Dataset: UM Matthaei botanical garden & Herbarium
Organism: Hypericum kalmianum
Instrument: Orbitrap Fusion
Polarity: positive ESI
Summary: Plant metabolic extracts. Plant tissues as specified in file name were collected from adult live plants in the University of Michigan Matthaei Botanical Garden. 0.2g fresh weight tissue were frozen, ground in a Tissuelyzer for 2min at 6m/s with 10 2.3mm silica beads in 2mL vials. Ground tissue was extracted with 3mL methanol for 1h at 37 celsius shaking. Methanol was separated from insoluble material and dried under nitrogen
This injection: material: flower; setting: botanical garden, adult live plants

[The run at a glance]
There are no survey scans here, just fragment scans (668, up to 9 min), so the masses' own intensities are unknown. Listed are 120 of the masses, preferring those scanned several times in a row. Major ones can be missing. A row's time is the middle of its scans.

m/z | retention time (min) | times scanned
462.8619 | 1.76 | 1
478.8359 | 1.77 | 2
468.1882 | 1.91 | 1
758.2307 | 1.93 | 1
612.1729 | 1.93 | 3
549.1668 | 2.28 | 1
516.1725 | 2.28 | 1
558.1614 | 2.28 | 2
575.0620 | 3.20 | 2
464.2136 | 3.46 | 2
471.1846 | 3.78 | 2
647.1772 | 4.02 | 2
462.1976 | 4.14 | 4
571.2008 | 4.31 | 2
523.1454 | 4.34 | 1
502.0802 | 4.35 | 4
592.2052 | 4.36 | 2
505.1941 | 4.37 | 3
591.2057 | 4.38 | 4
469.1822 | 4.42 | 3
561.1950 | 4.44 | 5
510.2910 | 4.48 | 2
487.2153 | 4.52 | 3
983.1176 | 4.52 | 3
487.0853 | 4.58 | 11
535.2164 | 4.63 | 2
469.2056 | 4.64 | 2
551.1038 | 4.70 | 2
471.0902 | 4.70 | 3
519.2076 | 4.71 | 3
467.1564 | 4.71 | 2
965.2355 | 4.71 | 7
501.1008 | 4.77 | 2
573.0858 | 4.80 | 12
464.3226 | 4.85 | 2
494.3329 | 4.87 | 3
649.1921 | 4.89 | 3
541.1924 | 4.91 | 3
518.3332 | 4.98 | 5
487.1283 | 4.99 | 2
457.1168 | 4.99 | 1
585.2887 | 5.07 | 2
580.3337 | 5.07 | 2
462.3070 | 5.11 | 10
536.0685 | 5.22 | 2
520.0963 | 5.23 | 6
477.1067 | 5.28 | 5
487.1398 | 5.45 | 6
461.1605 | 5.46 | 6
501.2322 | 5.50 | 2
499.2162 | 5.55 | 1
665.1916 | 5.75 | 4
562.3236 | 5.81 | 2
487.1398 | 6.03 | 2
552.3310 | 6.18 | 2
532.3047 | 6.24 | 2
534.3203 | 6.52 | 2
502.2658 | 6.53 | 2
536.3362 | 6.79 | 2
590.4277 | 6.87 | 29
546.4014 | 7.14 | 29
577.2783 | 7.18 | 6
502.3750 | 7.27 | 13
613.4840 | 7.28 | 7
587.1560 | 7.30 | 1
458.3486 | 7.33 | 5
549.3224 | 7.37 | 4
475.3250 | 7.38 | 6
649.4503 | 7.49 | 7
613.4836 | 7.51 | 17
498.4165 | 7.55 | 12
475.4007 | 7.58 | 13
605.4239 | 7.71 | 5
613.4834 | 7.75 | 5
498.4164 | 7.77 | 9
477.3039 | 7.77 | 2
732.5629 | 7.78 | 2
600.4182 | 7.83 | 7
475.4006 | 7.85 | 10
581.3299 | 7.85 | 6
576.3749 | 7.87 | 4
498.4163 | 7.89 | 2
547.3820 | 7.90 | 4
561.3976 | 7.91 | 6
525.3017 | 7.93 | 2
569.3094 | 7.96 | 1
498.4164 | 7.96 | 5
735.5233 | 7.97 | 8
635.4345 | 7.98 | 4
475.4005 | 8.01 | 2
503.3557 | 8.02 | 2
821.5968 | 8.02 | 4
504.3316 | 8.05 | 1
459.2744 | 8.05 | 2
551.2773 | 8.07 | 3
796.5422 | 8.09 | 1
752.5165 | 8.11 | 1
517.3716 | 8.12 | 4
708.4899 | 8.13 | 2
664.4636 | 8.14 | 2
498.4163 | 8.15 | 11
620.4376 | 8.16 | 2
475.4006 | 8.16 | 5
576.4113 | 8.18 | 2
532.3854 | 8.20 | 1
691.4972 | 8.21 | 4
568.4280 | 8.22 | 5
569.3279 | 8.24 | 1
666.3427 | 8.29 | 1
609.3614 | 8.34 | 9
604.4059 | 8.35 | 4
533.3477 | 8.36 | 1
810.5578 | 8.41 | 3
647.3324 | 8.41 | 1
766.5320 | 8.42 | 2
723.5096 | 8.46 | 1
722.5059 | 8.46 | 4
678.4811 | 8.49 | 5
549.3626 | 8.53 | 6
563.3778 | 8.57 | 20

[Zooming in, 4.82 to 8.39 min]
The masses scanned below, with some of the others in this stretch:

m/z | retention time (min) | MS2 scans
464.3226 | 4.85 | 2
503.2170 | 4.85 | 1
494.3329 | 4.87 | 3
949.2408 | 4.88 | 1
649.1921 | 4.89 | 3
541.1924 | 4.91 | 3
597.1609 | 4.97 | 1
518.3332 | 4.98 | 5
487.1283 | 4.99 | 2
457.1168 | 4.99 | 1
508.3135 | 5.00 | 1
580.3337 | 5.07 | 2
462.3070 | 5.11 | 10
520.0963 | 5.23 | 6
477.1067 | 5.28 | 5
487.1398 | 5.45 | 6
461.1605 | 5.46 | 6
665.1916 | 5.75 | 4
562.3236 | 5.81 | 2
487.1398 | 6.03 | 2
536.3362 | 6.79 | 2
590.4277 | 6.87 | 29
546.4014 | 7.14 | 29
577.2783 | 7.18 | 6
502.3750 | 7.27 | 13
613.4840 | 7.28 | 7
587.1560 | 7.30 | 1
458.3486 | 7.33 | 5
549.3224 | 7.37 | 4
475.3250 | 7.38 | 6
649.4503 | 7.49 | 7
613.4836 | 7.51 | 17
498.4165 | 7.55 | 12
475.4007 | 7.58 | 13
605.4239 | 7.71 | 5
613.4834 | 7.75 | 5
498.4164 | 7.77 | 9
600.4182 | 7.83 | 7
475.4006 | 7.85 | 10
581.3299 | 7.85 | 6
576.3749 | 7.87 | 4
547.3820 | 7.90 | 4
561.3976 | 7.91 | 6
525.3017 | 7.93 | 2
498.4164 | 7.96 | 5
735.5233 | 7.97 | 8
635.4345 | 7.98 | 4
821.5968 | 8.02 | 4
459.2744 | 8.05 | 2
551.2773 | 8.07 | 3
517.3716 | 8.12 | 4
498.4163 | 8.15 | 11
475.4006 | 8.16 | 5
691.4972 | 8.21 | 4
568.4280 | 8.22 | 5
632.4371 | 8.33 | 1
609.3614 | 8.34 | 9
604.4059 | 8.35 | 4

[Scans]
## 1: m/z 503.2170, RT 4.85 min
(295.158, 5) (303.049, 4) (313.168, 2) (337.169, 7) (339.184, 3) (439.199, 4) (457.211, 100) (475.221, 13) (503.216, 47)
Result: Candidate ion formulas, none certain: C21H35N4O8S+ 0.10. Mass differences fit CO to 475.221, CH2O2 to 457.211.

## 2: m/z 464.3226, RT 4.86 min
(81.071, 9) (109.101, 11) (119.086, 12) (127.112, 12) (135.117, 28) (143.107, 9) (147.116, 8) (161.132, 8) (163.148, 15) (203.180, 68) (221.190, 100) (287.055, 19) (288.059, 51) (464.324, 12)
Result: Tentative composition C23H46NO8+. (p = 0.64)

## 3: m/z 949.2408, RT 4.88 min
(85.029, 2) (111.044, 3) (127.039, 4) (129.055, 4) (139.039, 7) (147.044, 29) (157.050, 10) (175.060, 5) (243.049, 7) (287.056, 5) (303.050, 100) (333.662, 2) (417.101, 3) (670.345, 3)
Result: Composition C46H45O22+; not identified further. (p = 0.99)

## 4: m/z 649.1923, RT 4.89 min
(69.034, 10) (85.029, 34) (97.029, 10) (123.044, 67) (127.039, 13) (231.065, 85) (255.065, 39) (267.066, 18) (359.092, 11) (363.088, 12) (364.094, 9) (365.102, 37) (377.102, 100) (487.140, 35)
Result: Likely formula C34H32O13 ([M+H]+, ion C34H33O13+). (p = 0.97)

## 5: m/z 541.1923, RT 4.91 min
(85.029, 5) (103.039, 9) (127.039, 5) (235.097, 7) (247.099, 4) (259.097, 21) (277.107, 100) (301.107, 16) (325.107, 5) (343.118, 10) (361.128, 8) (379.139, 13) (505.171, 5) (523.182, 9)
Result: Likely formula C25H32O13 ([M+H]+, ion C25H33O13+). (p = 0.94) Class: Saccharolipids.

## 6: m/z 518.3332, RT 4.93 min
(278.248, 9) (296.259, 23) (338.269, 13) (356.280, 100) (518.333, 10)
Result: Likely formula C26H47NO9 ([M+H]+, ion C26H48NO9+). (p = 0.73)

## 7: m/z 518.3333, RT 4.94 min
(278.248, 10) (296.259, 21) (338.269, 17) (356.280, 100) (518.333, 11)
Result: Likely formula C26H47NO9 ([M+H]+, ion C26H48NO9+). (p = 0.73)

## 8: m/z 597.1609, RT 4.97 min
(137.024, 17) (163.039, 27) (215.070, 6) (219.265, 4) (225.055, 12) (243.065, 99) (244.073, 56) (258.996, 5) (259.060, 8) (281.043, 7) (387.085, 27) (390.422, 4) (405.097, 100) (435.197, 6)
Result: Tentative composition C30H29O13+. (p = 0.70)

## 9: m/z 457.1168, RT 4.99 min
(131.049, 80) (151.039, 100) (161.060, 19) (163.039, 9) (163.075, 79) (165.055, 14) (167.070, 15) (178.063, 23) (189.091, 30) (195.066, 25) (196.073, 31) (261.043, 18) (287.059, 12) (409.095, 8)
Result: Likely formula C20H24O10S ([M+H]+, ion C20H25O10S+). (p = 0.79).
Possible structures for C20H24O10S [M+H]+ (probability):
- COc1cc(C(=O)C(CO)Oc2ccc(CCCOS(=O)(=O)O)cc2OC)ccc1O (in silico) 20%
- none of these 80%

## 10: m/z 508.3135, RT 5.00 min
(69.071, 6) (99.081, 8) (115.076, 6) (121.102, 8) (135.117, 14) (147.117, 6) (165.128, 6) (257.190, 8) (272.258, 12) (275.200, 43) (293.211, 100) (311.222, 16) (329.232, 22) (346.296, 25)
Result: Tentative composition C24H46NO10+. (p = 0.58)

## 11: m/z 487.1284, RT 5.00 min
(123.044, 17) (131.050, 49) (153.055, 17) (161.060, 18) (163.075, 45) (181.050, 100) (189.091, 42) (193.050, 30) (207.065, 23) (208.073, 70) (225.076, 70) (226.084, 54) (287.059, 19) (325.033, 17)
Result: Candidate ion formulas, none certain: C22H23N4O7S+ 0.10. By mass alone: 153.055 C8H9O3+.

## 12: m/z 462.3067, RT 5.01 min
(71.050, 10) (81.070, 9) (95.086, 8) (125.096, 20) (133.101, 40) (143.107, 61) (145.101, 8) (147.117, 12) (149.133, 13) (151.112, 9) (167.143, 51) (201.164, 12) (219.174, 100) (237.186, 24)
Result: Likely formula C23H40O8 ([M+NH4]+, ion C23H44NO8+). (p = 0.81)

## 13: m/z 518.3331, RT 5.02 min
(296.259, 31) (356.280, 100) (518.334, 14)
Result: Likely formula C26H47NO9 ([M+H]+, ion C26H48NO9+). (p = 0.73)

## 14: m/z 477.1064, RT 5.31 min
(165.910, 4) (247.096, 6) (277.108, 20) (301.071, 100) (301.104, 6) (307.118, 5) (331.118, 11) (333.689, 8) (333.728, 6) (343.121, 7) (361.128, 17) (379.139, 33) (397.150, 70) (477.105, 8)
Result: Likely formula C19H24O12S ([M+H]+, ion C19H25O12S+). (p = 0.96)

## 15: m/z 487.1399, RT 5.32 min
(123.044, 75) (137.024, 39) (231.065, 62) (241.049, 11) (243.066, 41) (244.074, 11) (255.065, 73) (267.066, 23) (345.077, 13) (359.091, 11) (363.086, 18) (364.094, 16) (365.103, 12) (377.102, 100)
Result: Composition C28H23O8+; not identified further. (p = 1.00)

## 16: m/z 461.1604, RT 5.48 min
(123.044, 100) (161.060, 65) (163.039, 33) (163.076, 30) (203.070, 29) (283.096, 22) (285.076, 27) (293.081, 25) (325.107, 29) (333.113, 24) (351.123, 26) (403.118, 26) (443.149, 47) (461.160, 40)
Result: Likely formula C27H24O7 ([M+H]+, ion C27H25O7+). (p = 0.82)

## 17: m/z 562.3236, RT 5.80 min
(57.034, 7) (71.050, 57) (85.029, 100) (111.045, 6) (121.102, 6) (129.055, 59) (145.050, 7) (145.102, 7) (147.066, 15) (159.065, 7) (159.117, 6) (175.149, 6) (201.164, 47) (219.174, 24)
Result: Likely formula C27H44O11 ([M+NH4]+, ion C27H48NO11+). (p = 0.94)

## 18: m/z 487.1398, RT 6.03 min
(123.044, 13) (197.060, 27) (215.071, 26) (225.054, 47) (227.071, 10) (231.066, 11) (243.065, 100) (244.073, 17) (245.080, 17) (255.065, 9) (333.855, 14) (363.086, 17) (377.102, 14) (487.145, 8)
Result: [M+H]+ of C28H22O8; a weak lead is cassigarol E, Oc1cc(O)cc(C=Cc2ccc3c(c2)OC(c2ccc(O)c(O)c2)C(c2cc(O)cc(O)c2)O3)c1 or something close to it. (p = 0.51).
Possible structures for C28H22O8 [M+H]+ (probability):
- cassigarol E, Oc1cc(O)cc(C=Cc2ccc3c(c2)OC(c2ccc(O)c(O)c2)C(c2cc(O)cc(O)c2)O3)c1 20%
- Maackin, Oc1cc(O)cc(C=Cc2ccc3c(c2)OC(c2cc(O)cc(O)c2)C(c2ccc(O)c(O)c2)O3)c1 10%
- none of these 70%

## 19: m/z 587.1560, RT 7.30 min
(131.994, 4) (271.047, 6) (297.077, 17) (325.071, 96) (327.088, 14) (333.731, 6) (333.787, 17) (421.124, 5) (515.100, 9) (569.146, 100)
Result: Candidate ion formulas, none certain: C20H31N2O18+ 0.55. Top candidate: [M+H]+ of C20H30N2O18. Mass differences fit H2O to 569.146.

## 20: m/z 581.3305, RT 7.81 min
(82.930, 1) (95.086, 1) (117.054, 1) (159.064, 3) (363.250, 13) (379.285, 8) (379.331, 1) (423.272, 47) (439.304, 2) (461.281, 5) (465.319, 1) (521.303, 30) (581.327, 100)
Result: Likely formula C29H50O10 ([M+Na]+, ion C29H50NaO10+). (p = 0.99)

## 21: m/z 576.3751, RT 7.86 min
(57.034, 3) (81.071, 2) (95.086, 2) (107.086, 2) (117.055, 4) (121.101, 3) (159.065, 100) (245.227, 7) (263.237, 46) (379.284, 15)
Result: Appears at about the same time as scan 20, and the two masses fit one molecule, C29H50O10, as [M+Na]+ there and [M+NH4]+ here. [M+NH4]+ of C29H50O10; a weak lead is 2,3-diacetyloxypropyl 9,10-diacetyloxyoctadecanoate, CCCCCCCCC(OC(C)=O)C(CCCCCCCC(=O)OCC(COC(C)=O)OC(C)=O)OC(C)=O or something close to it. (p = 0.50).
Possible structures for C29H50O10 [M+NH4]+ (probability):
- 2,3-diacetyloxypropyl 9,10-diacetyloxyoctadecanoate, CCCCCCCCC(OC(C)=O)C(CCCCCCCC(=O)OCC(COC(C)=O)OC(C)=O)OC(C)=O 11%
- 1,3-diacetyloxypropan-2-yl 9,10-diacetyloxyoctadecanoate, CCCCCCCCC(OC(C)=O)C(CCCCCCCC(=O)OC(COC(C)=O)COC(C)=O)OC(C)=O 3%
- none of these 86%

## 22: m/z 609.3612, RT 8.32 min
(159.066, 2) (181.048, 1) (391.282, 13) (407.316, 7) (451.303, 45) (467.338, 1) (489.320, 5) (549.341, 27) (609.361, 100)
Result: Likely formula C31H54O10 ([M+Na]+, ion C31H54NaO10+). (p = 0.99). Class: Carboxylic acids and derivatives.
Possible structures for C31H54O10 [M+Na]+ (probability):
- 2,3-diacetyloxypropyl 3,8-diacetyloxyicosanoate, CCCCCCCCCCCCC(CCCCC(CC(=O)OCC(COC(C)=O)OC(C)=O)OC(C)=O)OC(C)=O 24%
- CCCCCCCCCCCCC(CCCCC(CC(=O)OC(COC(C)=O)COC(C)=O)OC(C)=O)OC(C)=O (in silico) 5%
- none of these 71%

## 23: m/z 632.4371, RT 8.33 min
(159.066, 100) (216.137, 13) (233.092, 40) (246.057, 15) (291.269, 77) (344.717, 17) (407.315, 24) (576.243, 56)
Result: Tentative composition C33H62NO10+. (p = 0.68)

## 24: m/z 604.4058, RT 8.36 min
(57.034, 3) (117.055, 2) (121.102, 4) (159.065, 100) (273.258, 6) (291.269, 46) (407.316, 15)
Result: Comes out with scan 22, and together they fit one molecule, C31H54O10, as [M+Na]+ there and [M+NH4]+ here. [M+NH4]+ of C31H54O10; a weak lead is 2,3-diacetyloxypropyl 3,8-diacetyloxyicosanoate, CCCCCCCCCCCCC(CCCCC(CC(=O)OCC(COC(C)=O)OC(C)=O)OC(C)=O)OC(C)=O or something close to it. (p = 0.50).
Possible structures for C31H54O10 [M+NH4]+ (probability):
- 2,3-diacetyloxypropyl 3,8-diacetyloxyicosanoate, CCCCCCCCCCCCC(CCCCC(CC(=O)OCC(COC(C)=O)OC(C)=O)OC(C)=O)OC(C)=O 10%
- CCCCCCCCCCCCC(CCCCC(CC(=O)OC(COC(C)=O)COC(C)=O)OC(C)=O)OC(C)=O (in silico) 3%
- none of these 87%

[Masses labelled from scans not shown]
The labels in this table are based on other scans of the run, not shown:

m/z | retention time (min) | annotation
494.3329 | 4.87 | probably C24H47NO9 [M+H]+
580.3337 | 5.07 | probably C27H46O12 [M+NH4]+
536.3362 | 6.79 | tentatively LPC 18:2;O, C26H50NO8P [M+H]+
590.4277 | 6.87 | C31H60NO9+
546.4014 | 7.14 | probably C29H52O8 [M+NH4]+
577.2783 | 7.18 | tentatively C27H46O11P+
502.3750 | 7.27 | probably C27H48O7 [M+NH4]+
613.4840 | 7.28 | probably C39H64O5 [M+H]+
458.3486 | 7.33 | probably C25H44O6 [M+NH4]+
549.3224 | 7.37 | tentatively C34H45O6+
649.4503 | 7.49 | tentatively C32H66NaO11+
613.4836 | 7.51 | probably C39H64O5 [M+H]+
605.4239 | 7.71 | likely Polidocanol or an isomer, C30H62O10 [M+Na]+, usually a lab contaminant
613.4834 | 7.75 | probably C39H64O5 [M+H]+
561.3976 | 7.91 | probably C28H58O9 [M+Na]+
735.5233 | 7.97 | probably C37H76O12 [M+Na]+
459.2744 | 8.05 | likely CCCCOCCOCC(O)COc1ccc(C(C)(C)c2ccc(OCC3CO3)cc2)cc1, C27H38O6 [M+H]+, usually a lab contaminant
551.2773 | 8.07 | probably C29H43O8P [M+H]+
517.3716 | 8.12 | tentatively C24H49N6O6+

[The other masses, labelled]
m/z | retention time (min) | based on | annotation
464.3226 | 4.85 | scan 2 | tentatively C23H46NO8+
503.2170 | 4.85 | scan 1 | not assigned
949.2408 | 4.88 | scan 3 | C46H45O22+
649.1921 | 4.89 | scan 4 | probably C34H32O13 [M+H]+
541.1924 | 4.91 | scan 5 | probably C25H32O13 [M+H]+
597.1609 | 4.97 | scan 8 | tentatively C30H29O13+
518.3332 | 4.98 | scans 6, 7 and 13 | probably C26H47NO9 [M+H]+
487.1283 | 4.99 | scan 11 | not assigned
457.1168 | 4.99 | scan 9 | probably C20H24O10S [M+H]+
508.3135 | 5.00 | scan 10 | tentatively C24H46NO10+
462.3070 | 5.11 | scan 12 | probably C23H40O8 [M+NH4]+
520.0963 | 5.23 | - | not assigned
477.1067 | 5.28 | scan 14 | probably C19H24O12S [M+H]+
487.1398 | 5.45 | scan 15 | C28H23O8+
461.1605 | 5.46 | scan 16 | probably C27H24O7 [M+H]+
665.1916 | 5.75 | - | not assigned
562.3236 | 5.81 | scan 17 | probably C27H44O11 [M+NH4]+
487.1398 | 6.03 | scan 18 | tentatively cassigarol E or an isomer, C28H22O8 [M+H]+
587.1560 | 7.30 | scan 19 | not assigned
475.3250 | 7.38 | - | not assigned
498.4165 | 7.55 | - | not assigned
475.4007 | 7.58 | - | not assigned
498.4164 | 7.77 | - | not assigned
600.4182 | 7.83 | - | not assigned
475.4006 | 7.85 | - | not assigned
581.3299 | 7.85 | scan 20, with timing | probably [M+Na]+ of the molecule that gives 576.3749 (C29H50O10)
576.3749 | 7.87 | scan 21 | tentatively 2,3-diacetyloxypropyl 9,10-diacetyloxyoctadecanoate or an isomer, C29H50O10 [M+NH4]+
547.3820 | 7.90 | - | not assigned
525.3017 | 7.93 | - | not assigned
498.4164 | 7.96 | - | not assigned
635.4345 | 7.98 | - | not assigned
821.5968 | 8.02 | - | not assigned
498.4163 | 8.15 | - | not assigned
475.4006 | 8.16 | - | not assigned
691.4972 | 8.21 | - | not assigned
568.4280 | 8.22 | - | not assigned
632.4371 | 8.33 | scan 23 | tentatively C33H62NO10+
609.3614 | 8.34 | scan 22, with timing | probably [M+Na]+ of the molecule that gives 604.4059 (C31H54O10)
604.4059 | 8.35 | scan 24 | tentatively 2,3-diacetyloxypropyl 3,8-diacetyloxyicosanoate or an isomer, C31H54O10 [M+NH4]+

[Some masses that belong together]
- At 7.87 min, 2 masses probably come from one molecule, tentatively 2,3-diacetyloxypropyl 9,10-diacetyloxyoctadecanoate or an isomer (C29H50O10): 576.3749 [M+NH4]+ and 581.3299 [M+Na]+.
- At 8.35 min, 2 masses probably come from one molecule, tentatively 2,3-diacetyloxypropyl 3,8-diacetyloxyicosanoate or an isomer (C31H54O10): 604.4059 [M+NH4]+ and 609.3614 [M+Na]+.